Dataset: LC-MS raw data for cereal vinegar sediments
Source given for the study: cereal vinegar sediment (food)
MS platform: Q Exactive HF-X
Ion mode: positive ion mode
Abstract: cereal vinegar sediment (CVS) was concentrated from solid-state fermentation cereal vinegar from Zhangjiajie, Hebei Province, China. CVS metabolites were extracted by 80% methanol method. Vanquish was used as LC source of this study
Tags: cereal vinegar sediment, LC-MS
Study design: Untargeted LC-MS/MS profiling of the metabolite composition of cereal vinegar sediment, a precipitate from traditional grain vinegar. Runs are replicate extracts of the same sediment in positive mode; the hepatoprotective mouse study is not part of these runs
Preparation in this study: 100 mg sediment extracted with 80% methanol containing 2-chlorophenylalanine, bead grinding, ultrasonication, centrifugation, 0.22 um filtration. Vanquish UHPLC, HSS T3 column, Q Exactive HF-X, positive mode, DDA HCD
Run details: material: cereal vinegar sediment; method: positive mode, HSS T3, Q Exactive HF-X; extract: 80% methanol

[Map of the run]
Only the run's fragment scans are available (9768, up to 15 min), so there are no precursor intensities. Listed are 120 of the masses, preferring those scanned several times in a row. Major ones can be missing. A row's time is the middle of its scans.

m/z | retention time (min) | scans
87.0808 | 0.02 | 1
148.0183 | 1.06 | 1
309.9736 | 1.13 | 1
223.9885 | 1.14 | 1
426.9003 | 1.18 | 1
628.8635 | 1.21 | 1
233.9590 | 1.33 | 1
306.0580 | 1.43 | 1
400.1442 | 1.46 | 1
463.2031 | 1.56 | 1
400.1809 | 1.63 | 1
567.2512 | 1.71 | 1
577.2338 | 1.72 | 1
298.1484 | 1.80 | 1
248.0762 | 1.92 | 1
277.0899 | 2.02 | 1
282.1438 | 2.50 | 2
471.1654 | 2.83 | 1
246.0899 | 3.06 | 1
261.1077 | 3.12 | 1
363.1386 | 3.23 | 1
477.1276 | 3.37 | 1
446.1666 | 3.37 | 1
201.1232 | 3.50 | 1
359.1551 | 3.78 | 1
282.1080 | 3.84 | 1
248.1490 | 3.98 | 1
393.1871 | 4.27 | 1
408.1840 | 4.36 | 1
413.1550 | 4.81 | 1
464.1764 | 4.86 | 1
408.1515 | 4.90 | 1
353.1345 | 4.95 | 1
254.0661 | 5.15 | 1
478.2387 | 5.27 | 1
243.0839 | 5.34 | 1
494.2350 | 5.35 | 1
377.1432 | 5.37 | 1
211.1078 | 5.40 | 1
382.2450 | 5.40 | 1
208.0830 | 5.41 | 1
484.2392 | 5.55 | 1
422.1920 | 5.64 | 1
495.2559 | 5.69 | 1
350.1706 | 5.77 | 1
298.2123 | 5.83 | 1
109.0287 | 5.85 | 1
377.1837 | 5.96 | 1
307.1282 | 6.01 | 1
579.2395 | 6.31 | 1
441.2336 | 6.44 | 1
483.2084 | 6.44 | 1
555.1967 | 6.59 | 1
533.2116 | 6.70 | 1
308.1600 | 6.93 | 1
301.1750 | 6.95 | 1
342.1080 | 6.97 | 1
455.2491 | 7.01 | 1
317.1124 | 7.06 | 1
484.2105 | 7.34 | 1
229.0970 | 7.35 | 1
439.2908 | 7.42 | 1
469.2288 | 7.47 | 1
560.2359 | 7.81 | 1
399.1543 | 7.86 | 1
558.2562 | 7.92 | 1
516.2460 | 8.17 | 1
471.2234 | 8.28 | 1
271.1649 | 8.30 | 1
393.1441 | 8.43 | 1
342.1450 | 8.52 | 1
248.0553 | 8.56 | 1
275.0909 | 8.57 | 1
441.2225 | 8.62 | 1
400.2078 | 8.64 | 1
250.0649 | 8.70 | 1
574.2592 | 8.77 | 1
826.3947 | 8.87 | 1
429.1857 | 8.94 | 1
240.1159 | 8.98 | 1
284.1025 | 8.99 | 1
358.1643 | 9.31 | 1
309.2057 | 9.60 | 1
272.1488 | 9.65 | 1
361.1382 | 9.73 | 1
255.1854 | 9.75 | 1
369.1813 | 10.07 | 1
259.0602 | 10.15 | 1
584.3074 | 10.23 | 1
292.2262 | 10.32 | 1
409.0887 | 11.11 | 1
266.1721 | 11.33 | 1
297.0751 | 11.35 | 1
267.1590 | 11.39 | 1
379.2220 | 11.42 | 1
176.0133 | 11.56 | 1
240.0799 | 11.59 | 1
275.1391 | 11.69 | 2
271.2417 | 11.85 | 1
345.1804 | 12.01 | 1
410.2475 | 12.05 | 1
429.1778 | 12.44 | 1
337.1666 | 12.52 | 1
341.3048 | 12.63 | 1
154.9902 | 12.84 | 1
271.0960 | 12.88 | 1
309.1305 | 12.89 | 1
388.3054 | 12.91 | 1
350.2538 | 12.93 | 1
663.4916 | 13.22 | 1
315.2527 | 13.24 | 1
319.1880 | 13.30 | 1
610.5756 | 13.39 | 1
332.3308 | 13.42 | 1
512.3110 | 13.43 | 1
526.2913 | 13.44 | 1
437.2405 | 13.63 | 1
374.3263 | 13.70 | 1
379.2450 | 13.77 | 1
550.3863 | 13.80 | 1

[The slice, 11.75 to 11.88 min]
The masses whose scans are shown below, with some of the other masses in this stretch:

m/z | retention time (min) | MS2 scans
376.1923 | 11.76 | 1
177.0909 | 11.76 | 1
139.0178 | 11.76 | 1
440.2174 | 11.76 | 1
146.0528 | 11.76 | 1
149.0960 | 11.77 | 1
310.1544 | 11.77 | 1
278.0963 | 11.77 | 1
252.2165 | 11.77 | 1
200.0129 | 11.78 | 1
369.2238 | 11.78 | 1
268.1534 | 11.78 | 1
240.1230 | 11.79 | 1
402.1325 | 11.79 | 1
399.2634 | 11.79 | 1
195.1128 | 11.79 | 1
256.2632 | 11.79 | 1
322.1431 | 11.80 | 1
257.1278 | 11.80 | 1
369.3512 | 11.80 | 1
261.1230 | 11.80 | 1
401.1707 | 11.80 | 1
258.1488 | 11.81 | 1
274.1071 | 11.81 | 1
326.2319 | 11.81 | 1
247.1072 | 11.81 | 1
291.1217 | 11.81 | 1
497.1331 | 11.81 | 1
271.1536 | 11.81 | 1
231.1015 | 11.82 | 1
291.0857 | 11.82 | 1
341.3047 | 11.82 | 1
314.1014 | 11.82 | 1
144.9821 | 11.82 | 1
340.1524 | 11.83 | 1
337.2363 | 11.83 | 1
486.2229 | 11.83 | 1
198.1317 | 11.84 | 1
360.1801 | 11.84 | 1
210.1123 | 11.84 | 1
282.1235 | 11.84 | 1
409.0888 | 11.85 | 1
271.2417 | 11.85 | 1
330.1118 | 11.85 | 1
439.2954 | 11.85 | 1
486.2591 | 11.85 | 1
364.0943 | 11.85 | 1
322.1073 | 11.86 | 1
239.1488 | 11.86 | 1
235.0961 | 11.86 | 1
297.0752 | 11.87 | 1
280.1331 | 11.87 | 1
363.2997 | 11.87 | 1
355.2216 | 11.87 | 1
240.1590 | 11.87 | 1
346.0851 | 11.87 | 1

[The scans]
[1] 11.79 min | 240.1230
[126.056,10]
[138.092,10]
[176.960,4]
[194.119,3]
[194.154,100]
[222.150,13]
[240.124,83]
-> Tentative composition C12H18NO4+.

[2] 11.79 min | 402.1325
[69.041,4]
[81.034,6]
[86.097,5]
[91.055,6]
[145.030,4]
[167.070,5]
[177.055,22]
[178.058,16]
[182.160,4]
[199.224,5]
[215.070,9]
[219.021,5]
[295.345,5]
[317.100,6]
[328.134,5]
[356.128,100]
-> Neutral losses: CH2O2 to 356.128. Low-mass fragments fit 91.055 C7H7+, 86.097 C5H12N+, 81.034 C5H5O+. No formula scored well. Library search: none.

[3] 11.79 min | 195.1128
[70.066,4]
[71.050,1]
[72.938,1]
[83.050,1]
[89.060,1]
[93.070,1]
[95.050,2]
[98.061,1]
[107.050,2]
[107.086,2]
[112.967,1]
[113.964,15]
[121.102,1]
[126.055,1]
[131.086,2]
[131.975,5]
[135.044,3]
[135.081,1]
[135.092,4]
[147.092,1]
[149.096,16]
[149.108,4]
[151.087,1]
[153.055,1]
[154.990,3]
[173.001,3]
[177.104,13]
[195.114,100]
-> C10H15N2O2+; most likely C10H14N2O2 as [M+H]+. No structure assigned.

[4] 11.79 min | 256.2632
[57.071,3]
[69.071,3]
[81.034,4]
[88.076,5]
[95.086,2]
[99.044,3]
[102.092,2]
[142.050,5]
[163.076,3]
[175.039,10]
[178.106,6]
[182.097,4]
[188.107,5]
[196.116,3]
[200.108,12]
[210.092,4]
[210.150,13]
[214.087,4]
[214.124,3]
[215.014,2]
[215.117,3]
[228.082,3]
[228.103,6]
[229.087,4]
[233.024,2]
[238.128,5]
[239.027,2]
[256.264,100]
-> Tentative composition C16H34NO+.

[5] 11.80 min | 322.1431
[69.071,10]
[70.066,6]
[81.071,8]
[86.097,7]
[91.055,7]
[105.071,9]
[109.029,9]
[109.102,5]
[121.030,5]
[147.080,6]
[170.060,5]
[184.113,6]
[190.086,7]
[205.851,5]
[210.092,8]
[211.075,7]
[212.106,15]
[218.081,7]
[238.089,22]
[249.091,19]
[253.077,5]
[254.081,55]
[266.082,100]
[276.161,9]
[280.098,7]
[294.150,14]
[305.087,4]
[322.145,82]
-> Neutral losses: CO to 294.150, C4H8 to 266.082, C5H8 to 254.081. Low-mass fragments fit 109.029 C6H5O2+, 105.071 C8H9+, 91.055 C7H7+, 86.097 C5H12N+, 81.071 C6H9+, 70.066 C4H8N+, 69.071 C5H9+. Candidate ion formulas, none certain: C12H24N3O5S+ 0.13. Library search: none.

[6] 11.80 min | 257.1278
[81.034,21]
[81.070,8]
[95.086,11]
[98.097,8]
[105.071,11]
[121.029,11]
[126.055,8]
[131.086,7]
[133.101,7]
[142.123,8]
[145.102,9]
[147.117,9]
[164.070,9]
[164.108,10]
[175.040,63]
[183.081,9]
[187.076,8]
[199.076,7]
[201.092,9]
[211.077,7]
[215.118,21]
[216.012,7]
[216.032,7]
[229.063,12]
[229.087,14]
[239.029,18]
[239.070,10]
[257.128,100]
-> Neutral losses: C2H2O to 215.118. Low-mass fragments fit 164.108 C10H14NO+, 147.117 C11H15+, 145.102 C11H13+, 142.123 C8H16NO+, 133.101 C10H13+, 131.086 C10H11+, 126.055 C6H8NO2+, 105.071 C8H9+, 98.097 C6H12N+, 95.086 C7H11+, 81.070 C6H9+, 81.034 C5H5O+. No formula scored well. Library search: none.

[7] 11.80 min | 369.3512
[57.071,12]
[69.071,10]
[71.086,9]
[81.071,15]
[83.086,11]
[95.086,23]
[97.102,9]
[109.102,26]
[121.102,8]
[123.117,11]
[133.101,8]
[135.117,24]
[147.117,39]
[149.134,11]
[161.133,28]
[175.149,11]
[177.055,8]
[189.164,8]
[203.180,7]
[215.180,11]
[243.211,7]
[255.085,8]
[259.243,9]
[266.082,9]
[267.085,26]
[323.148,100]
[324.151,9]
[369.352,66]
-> Composition C27H45+; not identified further. Estimated probability 1.00.
Peak formulas, by exact mass: 369.352 = precursor; 259.243 = C19H31+; 243.211 = C18H27+; 215.180 = C16H23+; 203.180 = C15H23+; 189.164 = C14H21+; 175.149 = C13H19+; 161.133 = C12H17+; 149.134 = C11H17+; 147.117 = C11H15+; 135.117 = C10H15+; 133.101 = C10H13+; 123.117 = C9H15+; 121.102 = C9H13+; 109.102 = C8H13+; 97.102 = C7H13+; 95.086 = C7H11+; 83.086 = C6H11+; 81.071 = C6H9+; 71.086 = C5H11+; 69.071 = C5H9+; 57.071 = C4H9+

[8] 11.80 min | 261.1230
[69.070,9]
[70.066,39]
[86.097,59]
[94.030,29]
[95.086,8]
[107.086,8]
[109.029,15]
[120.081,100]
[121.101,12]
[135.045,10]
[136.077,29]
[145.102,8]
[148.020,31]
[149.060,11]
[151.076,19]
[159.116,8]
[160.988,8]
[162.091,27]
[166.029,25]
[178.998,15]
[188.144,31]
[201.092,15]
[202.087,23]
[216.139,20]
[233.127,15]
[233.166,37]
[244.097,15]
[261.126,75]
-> Neutral losses: NH3 to 244.097. Low-mass fragments fit 145.102 C11H13+, 136.077 C8H10NO+, 121.101 C9H13+, 120.081 C8H10N+, 109.029 C6H5O2+, 107.086 C8H11+, 95.086 C7H11+, 94.030 C5H4NO+, 86.097 C5H12N+, 69.070 C5H9+. Possible markers: 136.077 (tyrosine immonium), 120.081 (phenylalanine immonium), 86.097 (leucine or isoleucine immonium). No formula scored well. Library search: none.

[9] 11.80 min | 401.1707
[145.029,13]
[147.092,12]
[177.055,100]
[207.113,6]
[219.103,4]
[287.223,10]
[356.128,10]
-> Tentative composition C21H25N2O6+. Estimated probability 0.79.
Peak formulas, by exact mass: 207.113 = C11H15N2O2+; 177.055 = C10H9O3+; 147.092 = C9H11N2+; 145.029 = C9H5O2+

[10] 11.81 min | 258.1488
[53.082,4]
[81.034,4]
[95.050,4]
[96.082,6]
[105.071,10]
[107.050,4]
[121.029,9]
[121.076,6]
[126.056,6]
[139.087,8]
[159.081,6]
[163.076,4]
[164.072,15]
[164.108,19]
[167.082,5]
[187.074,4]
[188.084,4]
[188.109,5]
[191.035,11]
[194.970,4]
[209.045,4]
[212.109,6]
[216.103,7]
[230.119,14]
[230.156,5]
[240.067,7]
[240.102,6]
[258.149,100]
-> Tentative composition C16H20NO2+. Estimated probability 0.89.
Peak formulas, by exact mass: 258.149 = precursor; 230.119 = C14H16NO2+ (C2H4 lost); 216.103 = C13H14NO2+ (C3H6 lost); 212.109 = C14H14NO+ (C2H6O lost); 188.109 = C12H14NO+ (C4H6O lost); 188.084 = C12H12O2+•; 164.108 = C10H14NO+ (C6H6O lost); 164.072 = C9H10NO2+ (C7H10 lost); 163.076 = C10H11O2+ (C6H9N lost); 159.081 = C11H11O+ (C5H9NO lost); 126.056 = C6H8NO2+; 121.029 = C7H5O2+; 107.050 = C7H7O+; 105.071 = C8H9+; 96.082 = C6H10N+; 95.050 = C6H7O+; 81.034 = C5H5O+

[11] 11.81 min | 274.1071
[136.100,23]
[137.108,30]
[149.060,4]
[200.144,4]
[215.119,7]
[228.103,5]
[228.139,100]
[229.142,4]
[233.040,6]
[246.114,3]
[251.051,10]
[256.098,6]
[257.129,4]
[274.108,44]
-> Reads as calcium adduct ion (CaC9H20N3O4+). Estimated probability 0.51.

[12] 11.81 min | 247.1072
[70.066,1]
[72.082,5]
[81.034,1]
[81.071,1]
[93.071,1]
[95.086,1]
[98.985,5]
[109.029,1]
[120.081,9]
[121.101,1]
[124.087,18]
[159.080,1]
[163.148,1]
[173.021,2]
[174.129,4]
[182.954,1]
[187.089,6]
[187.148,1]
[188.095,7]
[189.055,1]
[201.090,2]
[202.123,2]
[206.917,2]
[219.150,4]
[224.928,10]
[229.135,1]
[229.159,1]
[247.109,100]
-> Low-mass fragments fit 124.087 C6H10N3+, 121.101 C9H13+, 120.081 C8H10N+, 109.029 C6H5O2+, 95.086 C7H11+, 93.071 C7H9+, 81.034 C5H5O+, 70.066 C4H8N+. Possible markers: 120.081 (phenylalanine immonium). No formula scored well. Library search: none.

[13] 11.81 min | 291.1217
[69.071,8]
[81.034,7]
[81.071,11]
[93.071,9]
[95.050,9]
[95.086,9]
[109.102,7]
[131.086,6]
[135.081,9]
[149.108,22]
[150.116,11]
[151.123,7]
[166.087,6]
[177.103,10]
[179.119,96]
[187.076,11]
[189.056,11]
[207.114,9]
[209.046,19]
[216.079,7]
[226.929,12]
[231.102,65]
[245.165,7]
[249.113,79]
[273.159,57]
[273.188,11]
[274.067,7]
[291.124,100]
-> Neutral losses: C2H2O to 249.113, C2H4O2 to 231.102. Low-mass fragments fit 166.087 C9H12NO2+, 151.123 C9H15N2+, 149.108 C9H13N2+, 135.081 C9H11O+, 131.086 C10H11+, 109.102 C8H13+, 95.086 C7H11+, 95.050 C6H7O+, 93.071 C7H9+, 81.071 C6H9+, 81.034 C5H5O+. No formula scored well. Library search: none.

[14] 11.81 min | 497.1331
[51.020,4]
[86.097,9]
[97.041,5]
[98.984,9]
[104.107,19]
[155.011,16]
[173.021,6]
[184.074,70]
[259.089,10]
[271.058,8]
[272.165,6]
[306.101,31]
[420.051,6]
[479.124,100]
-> Low-mass fragments fit 104.107 C5H14NO+, 86.097 C5H12N+. Possible markers: 104.107 (choline). No formula scored well. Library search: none.

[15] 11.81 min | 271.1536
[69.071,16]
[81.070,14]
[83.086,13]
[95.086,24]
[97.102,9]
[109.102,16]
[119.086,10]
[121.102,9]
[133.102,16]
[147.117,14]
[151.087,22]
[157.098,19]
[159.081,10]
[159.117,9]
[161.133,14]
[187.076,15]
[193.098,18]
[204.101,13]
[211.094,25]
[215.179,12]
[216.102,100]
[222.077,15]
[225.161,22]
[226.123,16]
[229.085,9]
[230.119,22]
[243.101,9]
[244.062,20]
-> Tentative composition C14H23O5+. Another ion of the same compound would help confirm this.

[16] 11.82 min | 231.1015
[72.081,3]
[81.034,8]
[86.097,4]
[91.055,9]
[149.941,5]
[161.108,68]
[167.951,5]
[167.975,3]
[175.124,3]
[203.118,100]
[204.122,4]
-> Tentative composition C14H15O3+. The call may need more than this one scan.

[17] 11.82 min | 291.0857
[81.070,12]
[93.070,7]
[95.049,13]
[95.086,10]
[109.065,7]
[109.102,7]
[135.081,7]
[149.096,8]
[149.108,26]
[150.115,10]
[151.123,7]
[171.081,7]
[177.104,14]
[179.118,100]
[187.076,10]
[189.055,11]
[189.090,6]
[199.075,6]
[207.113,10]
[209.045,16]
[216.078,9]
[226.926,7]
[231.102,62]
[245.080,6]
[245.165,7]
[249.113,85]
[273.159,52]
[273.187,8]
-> Tentative composition C15H15O6+. Another ion of the same compound would help confirm this.

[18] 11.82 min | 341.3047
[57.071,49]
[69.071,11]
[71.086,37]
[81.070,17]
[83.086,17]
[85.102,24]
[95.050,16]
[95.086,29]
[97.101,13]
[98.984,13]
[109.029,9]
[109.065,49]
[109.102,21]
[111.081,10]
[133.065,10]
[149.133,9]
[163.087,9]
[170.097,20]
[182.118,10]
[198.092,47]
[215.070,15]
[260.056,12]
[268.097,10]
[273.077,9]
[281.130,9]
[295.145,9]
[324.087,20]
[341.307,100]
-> Low-mass fragments fit 133.065 C9H9O+, 111.081 C7H11O+, 109.102 C8H13+, 109.065 C7H9O+, 109.029 C6H5O2+, 97.101 C7H13+, 95.086 C7H11+, 95.050 C6H7O+, 85.102 C6H13+, 83.086 C6H11+, 81.070 C6H9+, 69.071 C5H9+. No formula scored well. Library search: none.

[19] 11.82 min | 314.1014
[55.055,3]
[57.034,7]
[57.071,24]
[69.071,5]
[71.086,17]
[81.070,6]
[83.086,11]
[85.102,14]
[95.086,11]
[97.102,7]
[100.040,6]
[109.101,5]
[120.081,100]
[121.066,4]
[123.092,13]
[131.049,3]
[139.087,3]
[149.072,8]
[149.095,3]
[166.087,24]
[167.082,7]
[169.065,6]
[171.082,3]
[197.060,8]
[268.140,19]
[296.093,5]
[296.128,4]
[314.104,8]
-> Tentative composition C17H16NO5+. This scan alone may not settle the call. Estimated probability 0.73.
Peak formulas, by exact mass: 314.104 = precursor; 296.093 = C17H14NO4+ (H2O lost); 197.060 = C13H9O2+; 169.065 = C12H9O+; 166.087 = C9H12NO2+; 120.081 = C8H10N+; 100.040 = C4H6NO2+; 95.086 = C7H11+; 81.070 = C6H9+; 69.071 = C5H9+; 57.071 = C4H9+; 57.034 = C3H5O+

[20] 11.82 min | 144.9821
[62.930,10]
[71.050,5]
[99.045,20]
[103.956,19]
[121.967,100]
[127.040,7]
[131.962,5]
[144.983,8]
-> Reads as inorganic or metal-containing ion. Estimated probability 0.80.

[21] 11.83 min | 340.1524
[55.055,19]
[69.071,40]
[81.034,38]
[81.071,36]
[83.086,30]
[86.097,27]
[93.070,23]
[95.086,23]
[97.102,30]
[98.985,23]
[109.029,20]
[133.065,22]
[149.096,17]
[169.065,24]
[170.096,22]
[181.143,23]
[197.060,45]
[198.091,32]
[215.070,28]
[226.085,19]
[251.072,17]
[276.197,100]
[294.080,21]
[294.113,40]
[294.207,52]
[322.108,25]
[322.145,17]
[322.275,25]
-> Low-mass fragments fit 149.096 C10H13O+, 109.029 C6H5O2+, 97.102 C7H13+, 95.086 C7H11+, 93.070 C7H9+, 86.097 C5H12N+, 83.086 C6H11+, 81.071 C6H9+, 81.034 C5H5O+, 69.071 C5H9+. Possible markers: 86.097 (leucine or isoleucine immonium). No formula scored well. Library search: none.

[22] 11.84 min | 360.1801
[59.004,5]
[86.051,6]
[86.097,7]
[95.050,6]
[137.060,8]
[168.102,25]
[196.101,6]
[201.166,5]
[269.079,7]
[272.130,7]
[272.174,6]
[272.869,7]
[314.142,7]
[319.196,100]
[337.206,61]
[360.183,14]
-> Low-mass fragments fit 95.050 C6H7O+, 86.097 C5H12N+. No formula scored well. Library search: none.

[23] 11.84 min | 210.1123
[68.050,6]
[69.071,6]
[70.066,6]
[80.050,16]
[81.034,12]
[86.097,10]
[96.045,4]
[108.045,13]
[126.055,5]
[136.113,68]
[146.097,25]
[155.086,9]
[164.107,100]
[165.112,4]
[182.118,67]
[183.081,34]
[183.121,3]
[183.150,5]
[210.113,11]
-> C11H16NO3+; most likely C11H15NO3 as [M+H]+. No structure assigned. Estimated probability 0.96.
Structure candidates for C11H15NO3 [M+H]+, most likely first: 24% 2-(2-formylpyrrol-1-yl)-4-methylpentanoic acid, CC(C)CC(C(=O)O)n1cccc1C=O; 15% 2-(2-formylpyrrol-1-yl)-3-methylpentanoic acid, CCC(C)C(C(=O)O)n1cccc1C=O; 5% 6-(5-formyl-1H-pyrrol-2-yl)hexanoic acid, O=Cc1ccc(CCCCCC(=O)O)[nH]1; 56% other
Peak formulas, by exact mass: 210.113 = precursor; 182.118 = C10H16NO2+ (CO lost); 164.107 = C10H14NO+ (CH2O2 lost); 146.097 = C10H12N+ (CH2O2 + H2O lost); 136.113 = C9H14N+ (C2H2O3 lost); 126.055 = C6H8NO2+ (C5H8O lost); 108.045 = C6H6NO+; 96.045 = C5H6NO+; 86.097 = C5H12N+; 81.034 = C5H5O+; 80.050 = C5H6N+; 70.066 = C4H8N+; 69.071 = C5H9+; 68.050 = C4H6N+

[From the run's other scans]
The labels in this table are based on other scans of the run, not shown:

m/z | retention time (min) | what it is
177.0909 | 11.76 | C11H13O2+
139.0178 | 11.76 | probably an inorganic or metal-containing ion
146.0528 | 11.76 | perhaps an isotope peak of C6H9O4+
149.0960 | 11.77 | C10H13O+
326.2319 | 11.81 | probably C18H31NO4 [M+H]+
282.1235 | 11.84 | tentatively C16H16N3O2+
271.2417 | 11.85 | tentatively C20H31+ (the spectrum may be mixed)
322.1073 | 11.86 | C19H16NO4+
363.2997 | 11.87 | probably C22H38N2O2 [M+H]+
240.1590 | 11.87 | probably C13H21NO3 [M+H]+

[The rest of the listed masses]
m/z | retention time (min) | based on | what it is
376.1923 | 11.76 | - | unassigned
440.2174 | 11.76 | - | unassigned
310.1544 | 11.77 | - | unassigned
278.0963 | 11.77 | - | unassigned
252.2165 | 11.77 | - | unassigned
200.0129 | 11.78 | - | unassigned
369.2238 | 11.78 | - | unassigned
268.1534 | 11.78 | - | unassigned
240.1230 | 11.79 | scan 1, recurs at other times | tentatively C12H18NO4+ (perhaps background, or a peak's tail)
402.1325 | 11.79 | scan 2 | unassigned
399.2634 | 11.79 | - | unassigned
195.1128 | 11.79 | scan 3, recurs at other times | probably C10H14N2O2 [M+H]+ (perhaps background, or a peak's tail)
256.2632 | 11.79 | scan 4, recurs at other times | tentatively C16H34NO+ (perhaps background, or a peak's tail)
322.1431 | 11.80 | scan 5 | unassigned
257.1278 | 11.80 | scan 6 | unassigned
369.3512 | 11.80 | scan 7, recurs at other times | C27H45+ (perhaps background, or a peak's tail)
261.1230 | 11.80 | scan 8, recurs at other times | unassigned (perhaps background, or a peak's tail)
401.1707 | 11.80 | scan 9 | tentatively C21H25N2O6+
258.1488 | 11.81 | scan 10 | tentatively C16H20NO2+
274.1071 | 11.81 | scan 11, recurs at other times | probably a calcium adduct ion (perhaps background, or a peak's tail)
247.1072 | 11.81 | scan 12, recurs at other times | unassigned (perhaps background, or a peak's tail)
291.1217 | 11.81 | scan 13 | unassigned
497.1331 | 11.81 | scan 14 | unassigned
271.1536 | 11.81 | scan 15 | tentatively C14H23O5+
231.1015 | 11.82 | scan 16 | tentatively C14H15O3+
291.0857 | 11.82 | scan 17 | tentatively C15H15O6+
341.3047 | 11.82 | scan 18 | unassigned
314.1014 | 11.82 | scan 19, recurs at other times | tentatively C17H16NO5+ (perhaps background, or a peak's tail)
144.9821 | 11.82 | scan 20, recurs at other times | probably an inorganic or metal-containing ion (perhaps background, or a peak's tail)
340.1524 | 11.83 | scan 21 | unassigned
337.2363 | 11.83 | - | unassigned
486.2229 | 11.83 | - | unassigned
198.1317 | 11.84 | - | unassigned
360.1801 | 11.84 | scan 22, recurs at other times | unassigned (perhaps background, or a peak's tail)
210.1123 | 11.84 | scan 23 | probably C11H15NO3 [M+H]+
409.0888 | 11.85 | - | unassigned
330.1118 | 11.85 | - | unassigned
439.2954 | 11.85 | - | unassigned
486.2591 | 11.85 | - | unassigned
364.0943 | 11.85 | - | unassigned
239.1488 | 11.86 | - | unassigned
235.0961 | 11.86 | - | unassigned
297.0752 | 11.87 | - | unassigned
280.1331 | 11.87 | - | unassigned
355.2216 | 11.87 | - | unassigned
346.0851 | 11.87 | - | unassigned